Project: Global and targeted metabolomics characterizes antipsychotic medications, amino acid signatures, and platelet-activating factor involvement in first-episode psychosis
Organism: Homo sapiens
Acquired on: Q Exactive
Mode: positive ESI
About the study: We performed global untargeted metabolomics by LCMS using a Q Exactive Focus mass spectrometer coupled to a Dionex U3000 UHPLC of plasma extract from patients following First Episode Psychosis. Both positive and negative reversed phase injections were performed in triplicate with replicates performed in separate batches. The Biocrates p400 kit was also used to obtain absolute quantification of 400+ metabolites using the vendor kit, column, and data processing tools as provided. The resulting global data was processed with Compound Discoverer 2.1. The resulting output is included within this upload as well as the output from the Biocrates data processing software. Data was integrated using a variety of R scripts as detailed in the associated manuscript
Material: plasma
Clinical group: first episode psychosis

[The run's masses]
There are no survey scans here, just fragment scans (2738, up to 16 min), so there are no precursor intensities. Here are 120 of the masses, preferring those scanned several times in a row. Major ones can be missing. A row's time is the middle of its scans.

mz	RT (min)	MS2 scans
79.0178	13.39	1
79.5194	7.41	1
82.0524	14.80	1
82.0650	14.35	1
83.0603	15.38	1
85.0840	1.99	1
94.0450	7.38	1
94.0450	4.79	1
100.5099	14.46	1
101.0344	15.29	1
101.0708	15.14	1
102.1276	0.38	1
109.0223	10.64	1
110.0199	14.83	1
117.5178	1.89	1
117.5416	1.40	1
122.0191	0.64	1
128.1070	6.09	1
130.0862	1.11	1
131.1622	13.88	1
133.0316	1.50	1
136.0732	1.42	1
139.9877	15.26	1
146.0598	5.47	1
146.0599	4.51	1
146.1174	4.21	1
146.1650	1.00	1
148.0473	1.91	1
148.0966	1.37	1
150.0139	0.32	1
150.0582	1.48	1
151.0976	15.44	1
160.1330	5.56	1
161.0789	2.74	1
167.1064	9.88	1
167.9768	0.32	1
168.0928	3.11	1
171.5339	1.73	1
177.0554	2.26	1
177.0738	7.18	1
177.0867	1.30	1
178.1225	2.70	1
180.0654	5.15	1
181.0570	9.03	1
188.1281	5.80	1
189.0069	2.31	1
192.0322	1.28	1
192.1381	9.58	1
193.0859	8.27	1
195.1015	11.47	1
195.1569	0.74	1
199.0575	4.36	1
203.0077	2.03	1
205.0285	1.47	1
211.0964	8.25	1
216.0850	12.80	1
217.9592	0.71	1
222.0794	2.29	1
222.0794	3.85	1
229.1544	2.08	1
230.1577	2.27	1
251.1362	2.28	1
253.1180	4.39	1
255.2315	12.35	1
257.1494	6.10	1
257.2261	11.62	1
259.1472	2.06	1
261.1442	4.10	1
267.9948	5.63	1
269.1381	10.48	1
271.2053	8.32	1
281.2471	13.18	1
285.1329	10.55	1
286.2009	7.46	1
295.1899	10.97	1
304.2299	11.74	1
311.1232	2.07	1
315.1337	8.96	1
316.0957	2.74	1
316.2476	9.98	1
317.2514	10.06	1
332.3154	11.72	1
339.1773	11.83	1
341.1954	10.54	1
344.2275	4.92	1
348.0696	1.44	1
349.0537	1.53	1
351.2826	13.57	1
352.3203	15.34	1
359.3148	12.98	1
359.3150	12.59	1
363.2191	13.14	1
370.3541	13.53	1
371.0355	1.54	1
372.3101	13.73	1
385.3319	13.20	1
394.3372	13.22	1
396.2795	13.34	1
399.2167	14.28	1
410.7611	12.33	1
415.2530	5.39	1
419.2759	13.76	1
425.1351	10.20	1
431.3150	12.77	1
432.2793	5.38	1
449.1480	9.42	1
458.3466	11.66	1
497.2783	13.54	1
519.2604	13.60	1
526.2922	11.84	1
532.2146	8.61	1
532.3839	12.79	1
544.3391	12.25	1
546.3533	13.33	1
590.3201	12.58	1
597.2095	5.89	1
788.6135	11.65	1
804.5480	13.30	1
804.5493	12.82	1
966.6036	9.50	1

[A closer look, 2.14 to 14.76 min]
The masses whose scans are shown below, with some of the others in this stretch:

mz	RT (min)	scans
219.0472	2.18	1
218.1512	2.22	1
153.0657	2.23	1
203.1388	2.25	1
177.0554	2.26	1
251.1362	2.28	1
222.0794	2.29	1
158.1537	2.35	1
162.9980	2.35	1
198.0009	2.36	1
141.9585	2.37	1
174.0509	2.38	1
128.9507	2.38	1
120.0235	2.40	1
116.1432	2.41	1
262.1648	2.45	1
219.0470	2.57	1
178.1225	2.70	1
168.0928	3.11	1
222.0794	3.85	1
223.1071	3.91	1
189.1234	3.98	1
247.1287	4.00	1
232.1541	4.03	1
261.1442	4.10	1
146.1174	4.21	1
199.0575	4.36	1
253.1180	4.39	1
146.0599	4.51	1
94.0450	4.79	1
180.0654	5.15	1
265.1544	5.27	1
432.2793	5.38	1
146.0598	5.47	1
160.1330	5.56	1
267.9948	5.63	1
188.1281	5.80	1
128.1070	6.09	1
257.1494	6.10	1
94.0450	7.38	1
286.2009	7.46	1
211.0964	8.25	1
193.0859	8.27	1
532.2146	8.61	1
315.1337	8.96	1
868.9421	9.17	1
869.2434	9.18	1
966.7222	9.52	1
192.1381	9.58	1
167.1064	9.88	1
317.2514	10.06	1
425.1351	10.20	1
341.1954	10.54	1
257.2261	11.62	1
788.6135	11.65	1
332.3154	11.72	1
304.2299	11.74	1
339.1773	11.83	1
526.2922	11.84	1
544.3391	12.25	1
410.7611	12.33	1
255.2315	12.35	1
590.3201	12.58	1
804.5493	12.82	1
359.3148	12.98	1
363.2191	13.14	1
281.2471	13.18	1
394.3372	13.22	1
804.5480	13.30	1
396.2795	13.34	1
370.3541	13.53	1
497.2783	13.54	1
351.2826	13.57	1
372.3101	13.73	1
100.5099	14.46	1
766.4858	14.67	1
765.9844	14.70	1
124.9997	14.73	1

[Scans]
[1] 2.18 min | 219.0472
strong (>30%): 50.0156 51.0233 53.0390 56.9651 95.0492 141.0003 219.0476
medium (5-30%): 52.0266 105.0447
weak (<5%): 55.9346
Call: C12H10O2S, seen as [M+H]+; assigned to Diphenylsulfone, O=S(=O)(c1ccccc1)c1ccccc1. Likely class: Benzene and substituted derivatives.
Peak assignments:
- 50.0156 C4H2+•
- 51.0233 C4H3+ (loss of C8H8O2S)
- 53.0390 C4H5+ (loss of C8H6O2S)
- 95.0492 C6H7O+ (loss of C6H4OS)
- 141.0003 C6H5O2S+ (*S(=O)(=O)c1ccccc1)
- 219.0476 C12H11O2S+ precursor
Structure candidates for C12H10O2S [M+H]+, most likely first:
- 0.93 Diphenylsulfone, O=S(=O)(c1ccccc1)c1ccccc1
- 0.07 other

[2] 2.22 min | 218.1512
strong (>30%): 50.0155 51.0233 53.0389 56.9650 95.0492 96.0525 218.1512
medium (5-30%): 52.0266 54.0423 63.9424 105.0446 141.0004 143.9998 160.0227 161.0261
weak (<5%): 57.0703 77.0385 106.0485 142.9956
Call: The ion is C12H21NNaO+. This ion alone may not settle the call.
Peak assignments:
- 50.0155 C4H2+•
- 51.0233 C4H3+ (loss of C8H18NNaO)
- 53.0389 C4H5+ (loss of C8H16NNaO)
- 57.0703 C4H9+ (loss of C8H12NNaO)
- 77.0385 C6H5+
- 95.0492 C6H7O+ (loss of C6H14NNa)
- 218.1512 C12H21NNaO+ precursor

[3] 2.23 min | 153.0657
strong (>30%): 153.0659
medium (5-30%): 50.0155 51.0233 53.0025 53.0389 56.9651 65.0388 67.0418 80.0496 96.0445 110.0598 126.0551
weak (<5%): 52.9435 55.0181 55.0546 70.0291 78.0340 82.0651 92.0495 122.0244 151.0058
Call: C7H8N2O2, seen as [M+H]+; assigned to N1-Methyl-2-pyridone-5-carboxamide, Cn1cc(C(N)=O)ccc1=O. Likely class: Pyridines and derivatives.
Peak assignments:
- 50.0155 C4H2+•
- 51.0233 C4H3+ (loss of C3H6N2O2)
- 53.0025 C3HO+ (loss of C4H8N2O)
- 53.0389 C4H5+ (loss of C3H4N2O2)
- 55.0181 C3H3O+ (loss of C4H6N2O)
- 55.0546 C4H7+ (loss of C3H2N2O2)
- 65.0388 C5H5+ (loss of C2H4N2O2)
- 70.0291 C3H4NO+ (loss of C4H5NO)
- 78.0340 C5H4N+ (loss of C2H5NO2)
- 80.0496 C5H6N+ (loss of C2H3NO2)
- 82.0651 C5H8N+ (loss of C2HNO2)
- 92.0495 C6H6N+ (loss of CH3NO2)
- 96.0445 C5H6NO+ (loss of C2H3NO)
- 110.0598 C6H8NO+ (loss of HNCO)
- 122.0244 C6H4NO2+ (loss of CH5N)
- 126.0551 C6H8NO2+ (loss of HCN)
- 153.0659 C7H9N2O2+ precursor
Structure candidates for C7H8N2O2 [M+H]+, most likely first:
- 0.92 N1-Methyl-2-pyridone-5-carboxamide, Cn1cc(C(N)=O)ccc1=O
- 0.08 other

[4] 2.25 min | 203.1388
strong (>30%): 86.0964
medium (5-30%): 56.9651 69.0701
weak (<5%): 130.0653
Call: Ion C9H19N2O3+, likely [M+H]+ of C9H18N2O3; structure open. Likely class: Carboxylic acids and derivatives.
Peak assignments:
- 69.0701 C5H9+ (loss of C4H10N2O3)
- 86.0964 C5H12N+ (loss of C4H7NO3)
Structure candidates for C9H18N2O3 [M+H]+, most likely first:
- 0.24 Ala-Ile, CCC(C)C(NC(=O)C(C)N)C(=O)O
- 0.04 Ala-Leu, CC(C)CC(NC(=O)C(C)N)C(=O)O
- 0.72 other

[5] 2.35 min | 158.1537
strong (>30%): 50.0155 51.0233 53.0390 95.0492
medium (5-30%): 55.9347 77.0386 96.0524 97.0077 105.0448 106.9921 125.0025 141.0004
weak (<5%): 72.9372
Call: Ion formula probably C9H20NO+. This spectrum alone may not be enough to confirm it. Much of the strong signal is not assigned to this ion.

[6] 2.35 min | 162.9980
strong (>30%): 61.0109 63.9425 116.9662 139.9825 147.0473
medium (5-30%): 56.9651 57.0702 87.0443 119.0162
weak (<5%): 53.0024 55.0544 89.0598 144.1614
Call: Reads as inorganic or metal-containing ion. A better scan would help confirm this.

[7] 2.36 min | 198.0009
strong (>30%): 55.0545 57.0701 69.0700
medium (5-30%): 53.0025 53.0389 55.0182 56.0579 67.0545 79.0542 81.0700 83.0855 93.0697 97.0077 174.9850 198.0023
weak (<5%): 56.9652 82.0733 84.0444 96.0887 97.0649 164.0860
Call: No confident match or formula.

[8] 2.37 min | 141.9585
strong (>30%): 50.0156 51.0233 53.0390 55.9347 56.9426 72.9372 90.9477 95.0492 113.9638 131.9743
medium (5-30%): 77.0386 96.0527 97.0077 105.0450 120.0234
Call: Reads as iron adduct ion (FeC3H4NO2+).

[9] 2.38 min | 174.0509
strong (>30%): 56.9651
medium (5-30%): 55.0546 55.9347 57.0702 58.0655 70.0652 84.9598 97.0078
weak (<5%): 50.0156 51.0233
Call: Small ions: 70.0652 C4H8N+, 55.0546 C4H7+.

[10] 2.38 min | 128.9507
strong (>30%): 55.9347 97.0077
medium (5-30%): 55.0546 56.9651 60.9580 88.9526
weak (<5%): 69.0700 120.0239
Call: Reads as iron adduct ion (FeC2H3NO2+).

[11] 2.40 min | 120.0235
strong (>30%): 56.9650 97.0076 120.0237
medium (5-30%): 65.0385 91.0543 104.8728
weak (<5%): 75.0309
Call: Not annotated.

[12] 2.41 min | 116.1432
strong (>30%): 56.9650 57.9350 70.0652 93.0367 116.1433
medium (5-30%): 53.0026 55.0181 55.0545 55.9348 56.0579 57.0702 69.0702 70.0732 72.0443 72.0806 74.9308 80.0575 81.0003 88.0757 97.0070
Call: Precursor loses C3H9N to 57.0702. Small ions: 72.0806 C4H10N+, 57.0702 C4H9+.

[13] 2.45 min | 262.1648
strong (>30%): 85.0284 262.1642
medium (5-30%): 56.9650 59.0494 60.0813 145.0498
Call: CAR 5:0;O, C12H23NO5, [M+H]+; acylcarnitine by its class-specific fragments. Only the carbons, unsaturation and extra oxygens of the chain are known.
Peak assignments:
- 59.0494 C3H7O+
- 60.0813 C3H10N+
- 85.0284 C4H5O2+ (loss of C8H19NO3)
- 145.0498 C6H9O4+ (loss of C6H15NO)
- 262.1642 C12H24NO5+ precursor

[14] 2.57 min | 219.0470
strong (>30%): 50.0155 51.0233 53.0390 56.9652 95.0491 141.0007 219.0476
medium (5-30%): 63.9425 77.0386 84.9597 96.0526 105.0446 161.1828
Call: C12H10O2S, seen as [M+H]+; assigned to Diphenylsulfone, O=S(=O)(c1ccccc1)c1ccccc1. Likely class: Benzene and substituted derivatives.
Peak assignments:
- 50.0155 C4H2+•
- 51.0233 C4H3+ (loss of C8H8O2S)
- 53.0390 C4H5+ (loss of C8H6O2S)
- 77.0386 C6H5+ phenyl
- 95.0491 C6H7O+ (loss of C6H4OS)
- 141.0007 C6H5O2S+ (*S(=O)(=O)c1ccccc1)
- 219.0476 C12H11O2S+ precursor
Structure candidates for C12H10O2S [M+H]+, most likely first:
- 0.93 Diphenylsulfone, O=S(=O)(c1ccccc1)c1ccccc1
- 0.07 other

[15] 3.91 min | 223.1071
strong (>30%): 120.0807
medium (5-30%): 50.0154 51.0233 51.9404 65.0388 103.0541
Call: Ion C11H15N2O3+, likely [M+H]+ of C11H14N2O3; structure open. Likely class: Carboxylic acids and derivatives.
Peak assignments:
- 51.0233 C4H3+ (loss of C7H12N2O3)
- 65.0388 C5H5+ (loss of C6H10N2O3)
- 103.0541 C8H7+ (loss of C3H8N2O3)
- 120.0807 C8H10N+ (loss of C3H5NO3)
Structure candidates for C11H14N2O3 [M+H]+, most likely first:
- 0.19 Glycyl-phenylalanine, NCC(=O)NC(Cc1ccccc1)C(=O)O
- 0.03 2-(methylcarbamoylamino)-3-phenylpropanoic acid, CNC(=O)NC(Cc1ccccc1)C(=O)O
- 0.78 other

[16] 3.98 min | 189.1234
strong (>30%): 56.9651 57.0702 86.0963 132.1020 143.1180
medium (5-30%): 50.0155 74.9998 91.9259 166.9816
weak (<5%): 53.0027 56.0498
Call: Ion C8H17N2O3+, likely [M+H]+ of C8H16N2O3; structure open. Likely class: Carboxylic acids and derivatives.
Peak assignments:
- 53.0027 C3HO+
- 56.0498 C3H6N+ (loss of C5H11NO3)
- 57.0702 C4H9+ (loss of C4H8N2O3)
- 86.0963 C5H12N+ (loss of C3H5NO3)
- 132.1020 C6H14NO2+ (loss of C2H3NO)
- 143.1180 C7H15N2O+ (loss of CH2O2)
Structure candidates for C8H16N2O3 [M+H]+, most likely first:
- 0.15 Gly-Ile, CCC(C)C(NC(=O)CN)C(=O)O
- 0.12 Gly-Leu, CC(C)CC(NC(=O)CN)C(=O)O
- 0.73 other

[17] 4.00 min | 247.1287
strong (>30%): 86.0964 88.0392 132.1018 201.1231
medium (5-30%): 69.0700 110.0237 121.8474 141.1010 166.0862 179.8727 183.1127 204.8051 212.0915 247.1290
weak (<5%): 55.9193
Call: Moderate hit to aspartylleucine, CC(C)CC(NC(=O)C(N)CC(=O)O)C(=O)O; C10H18N2O5 as [M+H]+. The formula is firmer than the structure. Compound class: Carboxylic acids and derivatives.
Peak assignments:
- 69.0700 C5H9+ (loss of C5H10N2O5)
- 86.0964 C5H12N+ (loss of C5H7NO5)
- 88.0392 C3H6NO2+ (loss of C7H13NO3)
- 110.0237 C5H4NO2+
- 132.1018 C6H14NO2+ (loss of C4H5NO3)
- 166.0862 C9H12NO2+
- 183.1127 C9H15N2O2+ (loss of CH2O2 + H2O)
- 201.1231 C9H17N2O3+ (loss of CH2O2)
- 212.0915 C10H14NO4+ (loss of H2O + NH3)
- 247.1290 C10H19N2O5+ precursor

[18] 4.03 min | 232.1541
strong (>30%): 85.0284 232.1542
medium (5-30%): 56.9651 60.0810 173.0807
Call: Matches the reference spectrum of CAR 4:0: C11H21NO4, ion [M+H]+. The spectrum gives chain length, not branching or attachment site. (acylcarnitine).
Peak assignments:
- 60.0810 C3H10N+ (loss of C8H12O4)
- 85.0284 C4H5O2+ (loss of C7H17NO2)
- 173.0807 C8H13O4+ (loss of C3H9N)
- 232.1542 C11H22NO4+ precursor

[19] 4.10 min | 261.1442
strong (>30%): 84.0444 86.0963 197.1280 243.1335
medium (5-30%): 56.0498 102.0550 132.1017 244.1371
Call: Ion C11H21N2O5+, likely [M+H]+ of C11H20N2O5; structure open. Likely class: Carboxylic acids and derivatives.
Peak assignments:
- 56.0498 C3H6N+
- 84.0444 C4H6NO+ (loss of C7H15NO4)
- 86.0963 C5H12N+ (loss of C6H9NO5)
- 102.0550 C4H8NO2+ (loss of C7H13NO3)
- 132.1017 C6H14NO2+ (loss of C5H7NO3)
- 197.1280 C10H17N2O2+ (loss of CH2O2 + H2O)
- 243.1335 C11H19N2O4+ (loss of H2O)
Structure candidates for C11H20N2O5 [M+H]+, most likely first:
- 0.43 glutamylisoleucine, CCC(C)C(NC(=O)C(N)CCC(=O)O)C(=O)O
- 0.03 Glu-Leu, CC(C)CC(NC(=O)C(N)CCC(=O)O)C(=O)O
- 0.03 gamma-Glu-Ile, CCC(C)C(NC(=O)CCC(N)C(=O)O)C(=O)O
- 0.51 other

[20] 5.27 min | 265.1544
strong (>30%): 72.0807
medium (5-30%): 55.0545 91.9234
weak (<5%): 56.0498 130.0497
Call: Likely Valylphenylalanine, CC(C)C(N)C(=O)NC(Cc1ccccc1)C(=O)O or a close isomer (C14H20N2O3, [M+H]+). Likely class: Carboxylic acids and derivatives.
Peak assignments:
- 55.0545 C4H7+
- 56.0498 C3H6N+
- 72.0807 C4H10N+ (loss of C10H11NO3)
- 130.0497 C5H8NO3+ (loss of C9H13N)

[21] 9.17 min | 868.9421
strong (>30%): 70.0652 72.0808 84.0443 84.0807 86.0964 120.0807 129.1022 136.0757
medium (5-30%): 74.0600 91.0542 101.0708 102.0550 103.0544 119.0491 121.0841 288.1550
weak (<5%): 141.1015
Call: Small ions: 136.0757 C8H10NO+, 129.1022 C6H13N2O+, 120.0807 C8H10N+, 103.0544 C8H7+, 102.0550 C4H8NO2+, 101.0708 C4H9N2O+, 91.0542 C7H7+, 86.0964 C5H12N+, 84.0807 C5H10N+, 84.0443 C4H6NO+, 74.0600 C3H8NO+, 72.0808 C4H10N+, 70.0652 C4H8N+. Possible markers: 136.0757 (tyrosine immonium), 120.0807 (phenylalanine immonium), 91.0542 (benzyl or tropylium).

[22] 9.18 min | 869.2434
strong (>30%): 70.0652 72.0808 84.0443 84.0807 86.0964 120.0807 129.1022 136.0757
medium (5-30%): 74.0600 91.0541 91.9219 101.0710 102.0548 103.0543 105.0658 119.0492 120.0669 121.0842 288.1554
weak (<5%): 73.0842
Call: Small ions: 136.0757 C8H10NO+, 129.1022 C6H13N2O+, 120.0807 C8H10N+, 105.0658 C3H9N2O2+, 103.0543 C8H7+, 102.0548 C4H8NO2+, 101.0710 C4H9N2O+, 91.0541 C7H7+, 86.0964 C5H12N+, 84.0807 C5H10N+, 84.0443 C4H6NO+, 74.0600 C3H8NO+, 72.0808 C4H10N+, 70.0652 C4H8N+. Possible markers: 136.0757 (tyrosine immonium), 120.0807 (phenylalanine immonium), 91.0541 (benzyl or tropylium).

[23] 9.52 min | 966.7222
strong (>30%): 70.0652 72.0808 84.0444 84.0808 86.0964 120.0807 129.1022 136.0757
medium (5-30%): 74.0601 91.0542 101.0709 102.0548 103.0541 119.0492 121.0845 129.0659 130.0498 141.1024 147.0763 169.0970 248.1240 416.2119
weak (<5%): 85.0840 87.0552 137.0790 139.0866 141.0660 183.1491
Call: Small ions: 169.0970 C8H13N2O2+, 147.0763 C5H11N2O3+, 141.1024 C7H13N2O+, 136.0757 C8H10NO+, 130.0498 C5H8NO3+, 129.1022 C6H13N2O+, 129.0659 C5H9N2O2+, 120.0807 C8H10N+, 103.0541 C8H7+, 102.0548 C4H8NO2+, 101.0709 C4H9N2O+, 91.0542 C7H7+, 86.0964 C5H12N+, 84.0808 C5H10N+, 84.0444 C4H6NO+, 74.0601 C3H8NO+, 72.0808 C4H10N+, 70.0652 C4H8N+. Possible markers: 136.0757 (tyrosine immonium), 120.0807 (phenylalanine immonium), 91.0542 (benzyl or tropylium).

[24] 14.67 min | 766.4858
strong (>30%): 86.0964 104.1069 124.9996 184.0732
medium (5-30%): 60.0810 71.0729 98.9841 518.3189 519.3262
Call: Ion formula probably C38H73NO12P+.
Peak assignments:
- 60.0810 C3H10N+
- 86.0964 C5H12N+
- 98.9841 H4O4P+
- 104.1069 C5H14NO+
- 124.9996 C2H6O4P+
- 184.0732 C5H15NO4P+
Structure candidates, most likely first:
- 0.16 CCCCCCCCCCOC(=O)CCCC(=O)OCC(COP(=O)([O-])OCC[N+](C)(C)C)OC(=O)CCCC(=O)OCCCCCCCCCC as [M+H]+
- 0.09 CCCCCCCOC(=O)CCCCCCC(=O)OCC(COP(=O)(O)OCC[N+](C)(C)C)OC(=O)CCCCCCC(=O)OCCCCCCC as [M]+
- 0.75 other

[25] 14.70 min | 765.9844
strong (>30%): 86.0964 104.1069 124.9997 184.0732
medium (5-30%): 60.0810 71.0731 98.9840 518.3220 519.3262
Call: Small ions: 104.1069 C5H14NO+, 86.0964 C5H12N+, 60.0810 C3H10N+. Possible markers: 104.1069 (choline).

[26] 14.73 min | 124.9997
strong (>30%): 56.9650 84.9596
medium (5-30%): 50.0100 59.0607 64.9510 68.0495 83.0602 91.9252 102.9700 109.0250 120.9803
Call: Ion formula probably C2H6O4P+. May be an in-source fragment.

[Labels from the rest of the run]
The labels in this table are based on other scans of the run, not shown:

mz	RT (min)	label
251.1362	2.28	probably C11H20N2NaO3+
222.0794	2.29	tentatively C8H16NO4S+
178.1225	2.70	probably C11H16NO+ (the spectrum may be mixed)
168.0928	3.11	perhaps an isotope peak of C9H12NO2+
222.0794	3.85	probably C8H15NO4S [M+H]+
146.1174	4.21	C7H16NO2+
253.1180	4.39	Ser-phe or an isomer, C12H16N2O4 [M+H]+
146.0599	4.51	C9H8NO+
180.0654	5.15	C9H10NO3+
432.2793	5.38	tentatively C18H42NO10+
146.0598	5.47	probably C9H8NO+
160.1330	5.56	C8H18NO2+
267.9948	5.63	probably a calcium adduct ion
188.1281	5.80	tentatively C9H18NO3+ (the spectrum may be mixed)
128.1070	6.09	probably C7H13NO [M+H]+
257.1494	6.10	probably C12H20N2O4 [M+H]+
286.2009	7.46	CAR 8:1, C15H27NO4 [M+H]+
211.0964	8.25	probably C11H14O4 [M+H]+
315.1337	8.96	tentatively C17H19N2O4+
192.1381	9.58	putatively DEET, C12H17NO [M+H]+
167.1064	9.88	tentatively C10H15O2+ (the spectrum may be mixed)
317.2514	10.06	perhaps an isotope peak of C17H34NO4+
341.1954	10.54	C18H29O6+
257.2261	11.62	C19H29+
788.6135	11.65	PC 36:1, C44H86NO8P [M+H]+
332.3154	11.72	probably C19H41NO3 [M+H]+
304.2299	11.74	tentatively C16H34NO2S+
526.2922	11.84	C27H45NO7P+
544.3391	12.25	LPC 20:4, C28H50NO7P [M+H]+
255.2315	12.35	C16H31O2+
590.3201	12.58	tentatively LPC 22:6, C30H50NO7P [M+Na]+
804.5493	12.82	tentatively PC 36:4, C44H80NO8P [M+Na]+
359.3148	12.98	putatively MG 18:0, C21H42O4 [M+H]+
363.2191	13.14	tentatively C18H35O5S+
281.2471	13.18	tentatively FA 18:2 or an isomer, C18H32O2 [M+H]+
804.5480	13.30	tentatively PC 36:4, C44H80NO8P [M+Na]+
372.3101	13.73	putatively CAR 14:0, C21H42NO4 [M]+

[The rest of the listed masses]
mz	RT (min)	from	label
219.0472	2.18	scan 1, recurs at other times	Diphenylsulfone, C12H10O2S [M+H]+, usually a lab contaminant (perhaps background, or a peak's tail)
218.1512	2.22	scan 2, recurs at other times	probably C12H21NNaO+ (perhaps background, or a peak's tail)
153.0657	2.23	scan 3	N1-Methyl-2-pyridone-5-carboxamide, C7H8N2O2 [M+H]+
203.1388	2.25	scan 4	probably C9H18N2O3 [M+H]+
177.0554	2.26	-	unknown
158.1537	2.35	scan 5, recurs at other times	tentatively C9H20NO+ (the spectrum may be mixed) (perhaps background, or a peak's tail)
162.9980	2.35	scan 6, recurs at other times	probably an inorganic or metal-containing ion (perhaps background, or a peak's tail)
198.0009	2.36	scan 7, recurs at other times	unknown (perhaps background, or a peak's tail)
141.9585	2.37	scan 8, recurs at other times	probably an iron adduct ion (perhaps background, or a peak's tail)
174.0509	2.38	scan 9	unknown
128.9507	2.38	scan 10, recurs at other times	probably an iron adduct ion (perhaps background, or a peak's tail)
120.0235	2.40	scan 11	unknown
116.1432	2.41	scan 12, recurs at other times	unknown (perhaps background, or a peak's tail)
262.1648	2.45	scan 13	CAR 5:0;O, C12H23NO5 [M+H]+
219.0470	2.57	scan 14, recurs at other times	Diphenylsulfone, C12H10O2S [M+H]+, usually a lab contaminant (perhaps background, or a peak's tail)
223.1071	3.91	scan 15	probably C11H14N2O3 [M+H]+
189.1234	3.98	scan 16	probably C8H16N2O3 [M+H]+
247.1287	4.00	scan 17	tentatively aspartylleucine or an isomer, C10H18N2O5 [M+H]+
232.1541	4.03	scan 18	putatively CAR 4:0, C11H21NO4 [M+H]+
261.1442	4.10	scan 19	probably C11H20N2O5 [M+H]+
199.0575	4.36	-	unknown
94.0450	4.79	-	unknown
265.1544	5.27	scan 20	likely Valylphenylalanine or an isomer, C14H20N2O3 [M+H]+
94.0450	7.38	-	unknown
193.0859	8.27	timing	probably [M+H-H2O]+ of the molecule that gives 211.0964 (C11H14O4)
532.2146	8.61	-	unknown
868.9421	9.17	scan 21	unknown
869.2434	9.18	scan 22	unknown
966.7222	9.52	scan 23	unknown
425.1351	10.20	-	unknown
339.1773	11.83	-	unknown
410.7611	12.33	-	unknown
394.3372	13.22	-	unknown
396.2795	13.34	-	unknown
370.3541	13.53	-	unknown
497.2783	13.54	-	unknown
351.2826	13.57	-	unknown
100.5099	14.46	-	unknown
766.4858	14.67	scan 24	tentatively C38H73NO12P+
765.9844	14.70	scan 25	unknown
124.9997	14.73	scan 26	tentatively C2H6O4P+

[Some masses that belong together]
- At 8.25 min, 2 masses probably come from one molecule, C11H14O4: 211.0964 [M+H]+ and 193.0859 [M+H-H2O]+.